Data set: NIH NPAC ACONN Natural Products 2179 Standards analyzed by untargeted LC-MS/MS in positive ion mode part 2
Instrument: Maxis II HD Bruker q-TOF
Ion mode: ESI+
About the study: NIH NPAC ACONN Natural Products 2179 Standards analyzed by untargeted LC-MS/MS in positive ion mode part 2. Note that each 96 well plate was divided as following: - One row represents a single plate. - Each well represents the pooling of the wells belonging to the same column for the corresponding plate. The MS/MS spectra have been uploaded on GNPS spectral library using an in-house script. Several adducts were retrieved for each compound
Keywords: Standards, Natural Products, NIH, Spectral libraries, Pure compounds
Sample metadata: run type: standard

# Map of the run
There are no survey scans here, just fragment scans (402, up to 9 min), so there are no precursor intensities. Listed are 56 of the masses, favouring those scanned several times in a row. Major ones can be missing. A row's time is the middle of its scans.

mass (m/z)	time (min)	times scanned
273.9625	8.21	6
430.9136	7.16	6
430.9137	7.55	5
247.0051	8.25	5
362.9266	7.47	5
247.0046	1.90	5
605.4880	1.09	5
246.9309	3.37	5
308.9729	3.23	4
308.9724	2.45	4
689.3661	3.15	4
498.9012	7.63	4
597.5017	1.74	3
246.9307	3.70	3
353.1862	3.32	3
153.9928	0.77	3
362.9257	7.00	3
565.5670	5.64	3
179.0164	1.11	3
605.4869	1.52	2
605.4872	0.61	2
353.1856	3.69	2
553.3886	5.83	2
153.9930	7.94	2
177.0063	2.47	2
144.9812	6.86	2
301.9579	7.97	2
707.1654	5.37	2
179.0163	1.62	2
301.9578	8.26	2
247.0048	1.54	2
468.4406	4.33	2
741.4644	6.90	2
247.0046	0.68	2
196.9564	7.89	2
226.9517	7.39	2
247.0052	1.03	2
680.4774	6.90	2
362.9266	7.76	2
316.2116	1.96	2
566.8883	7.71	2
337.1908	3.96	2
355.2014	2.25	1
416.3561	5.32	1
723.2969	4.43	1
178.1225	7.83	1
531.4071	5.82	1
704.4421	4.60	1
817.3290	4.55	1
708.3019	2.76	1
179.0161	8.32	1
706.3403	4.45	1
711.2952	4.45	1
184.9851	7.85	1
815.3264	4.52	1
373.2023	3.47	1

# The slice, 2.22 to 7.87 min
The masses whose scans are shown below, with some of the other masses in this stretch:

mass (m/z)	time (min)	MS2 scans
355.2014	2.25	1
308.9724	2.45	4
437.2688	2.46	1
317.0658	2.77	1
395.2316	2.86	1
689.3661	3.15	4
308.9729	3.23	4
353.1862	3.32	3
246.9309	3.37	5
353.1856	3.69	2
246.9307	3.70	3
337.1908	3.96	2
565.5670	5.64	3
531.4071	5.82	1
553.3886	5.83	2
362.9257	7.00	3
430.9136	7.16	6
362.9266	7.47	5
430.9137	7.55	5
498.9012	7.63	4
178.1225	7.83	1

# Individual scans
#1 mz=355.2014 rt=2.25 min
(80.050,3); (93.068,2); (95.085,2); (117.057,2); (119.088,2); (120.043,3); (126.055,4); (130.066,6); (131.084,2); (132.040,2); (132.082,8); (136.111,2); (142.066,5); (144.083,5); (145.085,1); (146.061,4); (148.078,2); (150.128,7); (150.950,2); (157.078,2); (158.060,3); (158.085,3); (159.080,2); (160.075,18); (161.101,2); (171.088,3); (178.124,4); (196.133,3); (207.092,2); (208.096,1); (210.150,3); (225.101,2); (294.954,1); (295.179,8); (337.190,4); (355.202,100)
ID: Composition C21H27N2O3+; not identified further.

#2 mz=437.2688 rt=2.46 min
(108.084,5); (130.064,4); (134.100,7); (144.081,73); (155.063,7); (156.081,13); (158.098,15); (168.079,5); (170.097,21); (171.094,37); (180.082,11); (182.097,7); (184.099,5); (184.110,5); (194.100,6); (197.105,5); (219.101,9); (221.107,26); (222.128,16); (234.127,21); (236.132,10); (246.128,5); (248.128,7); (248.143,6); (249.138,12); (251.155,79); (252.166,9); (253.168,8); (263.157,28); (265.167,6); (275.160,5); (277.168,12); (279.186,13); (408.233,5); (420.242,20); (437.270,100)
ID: C29H33N4+; most likely C29H32N4 as [M+H]+. No structure assigned.

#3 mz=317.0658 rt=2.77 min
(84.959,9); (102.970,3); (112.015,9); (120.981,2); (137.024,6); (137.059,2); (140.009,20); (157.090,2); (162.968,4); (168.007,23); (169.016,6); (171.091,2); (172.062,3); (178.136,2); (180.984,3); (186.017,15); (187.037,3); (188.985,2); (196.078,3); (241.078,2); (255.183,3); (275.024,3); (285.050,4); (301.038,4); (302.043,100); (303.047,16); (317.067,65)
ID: Composition C16H13O7+; not identified further. Class: Flavonoids.

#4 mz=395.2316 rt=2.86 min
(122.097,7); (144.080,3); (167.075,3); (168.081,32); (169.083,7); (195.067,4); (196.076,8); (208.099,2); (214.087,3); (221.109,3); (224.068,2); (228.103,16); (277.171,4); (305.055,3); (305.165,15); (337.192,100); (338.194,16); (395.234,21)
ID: Composition C24H31N2O3+; not identified further.

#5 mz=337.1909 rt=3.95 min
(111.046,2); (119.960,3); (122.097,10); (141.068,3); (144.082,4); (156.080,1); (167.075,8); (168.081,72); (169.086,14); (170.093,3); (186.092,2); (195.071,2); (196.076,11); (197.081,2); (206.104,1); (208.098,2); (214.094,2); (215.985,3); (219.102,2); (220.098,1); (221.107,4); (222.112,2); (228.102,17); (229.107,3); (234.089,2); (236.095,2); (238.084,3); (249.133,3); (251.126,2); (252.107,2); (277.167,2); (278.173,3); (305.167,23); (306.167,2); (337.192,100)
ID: Composition C21H25N2O2+; not identified further.

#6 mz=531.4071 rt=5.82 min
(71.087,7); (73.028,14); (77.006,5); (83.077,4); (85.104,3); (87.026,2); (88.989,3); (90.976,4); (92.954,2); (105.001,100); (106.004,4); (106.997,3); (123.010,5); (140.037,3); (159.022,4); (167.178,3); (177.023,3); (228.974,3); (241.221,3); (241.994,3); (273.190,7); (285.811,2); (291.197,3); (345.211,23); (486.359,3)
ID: C30H59O5S+; most likely C30H58O5S as [M+H]+. No structure assigned. Class: Carboxylic acids and derivatives.
Structure candidates for C30H58O5S [M+H]+, most likely first: Didodecyl 3,3'-sulphinylbispropionate, CCCCCCCCCCCCOC(=O)CC[S+]([O-])CCC(=O)OCCCCCCCCCCCC 0.44; CCCCCCCCCCCCOC(=O)CCSCCC(=O)OCCCCCCC(O)CCCCC 0.04; CCCCCCCCCCCCOC(=O)CCSCC(O)C(=O)OCCCCCCCCCCCC 0.03; CCCCCCCCCCCCOC(=O)CCSCCC(=O)OCCCCCCCCCCCCO (in silico) 0.03; none of these 0.46

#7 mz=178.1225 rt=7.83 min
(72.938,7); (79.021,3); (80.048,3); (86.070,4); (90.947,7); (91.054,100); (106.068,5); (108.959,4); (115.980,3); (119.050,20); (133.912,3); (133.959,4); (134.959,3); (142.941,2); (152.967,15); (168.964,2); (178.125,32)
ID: Composition C11H16NO+; not identified further.

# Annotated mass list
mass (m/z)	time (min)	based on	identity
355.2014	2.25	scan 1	C21H27N2O3+
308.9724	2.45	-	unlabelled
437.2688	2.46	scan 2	probably C29H32N4 [M+H]+
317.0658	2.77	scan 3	C16H13O7+
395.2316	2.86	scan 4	C24H31N2O3+
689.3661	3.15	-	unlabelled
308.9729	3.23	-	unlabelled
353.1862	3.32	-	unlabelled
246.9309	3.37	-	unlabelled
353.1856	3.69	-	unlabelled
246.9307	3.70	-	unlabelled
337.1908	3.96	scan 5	C21H25N2O2+
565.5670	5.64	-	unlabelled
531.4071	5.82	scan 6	probably C30H58O5S [M+H]+
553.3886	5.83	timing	probably [M+Na]+ of the molecule that gives 531.4071 (C30H58O5S)
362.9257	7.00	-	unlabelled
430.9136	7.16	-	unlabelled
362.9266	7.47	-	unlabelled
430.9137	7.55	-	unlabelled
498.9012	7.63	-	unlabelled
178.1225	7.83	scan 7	C11H16NO+

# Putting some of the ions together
- At 5.82 min, 2 masses probably come from one molecule, C30H58O5S: 531.4071 [M+H]+ and 553.3886 [M+Na]+.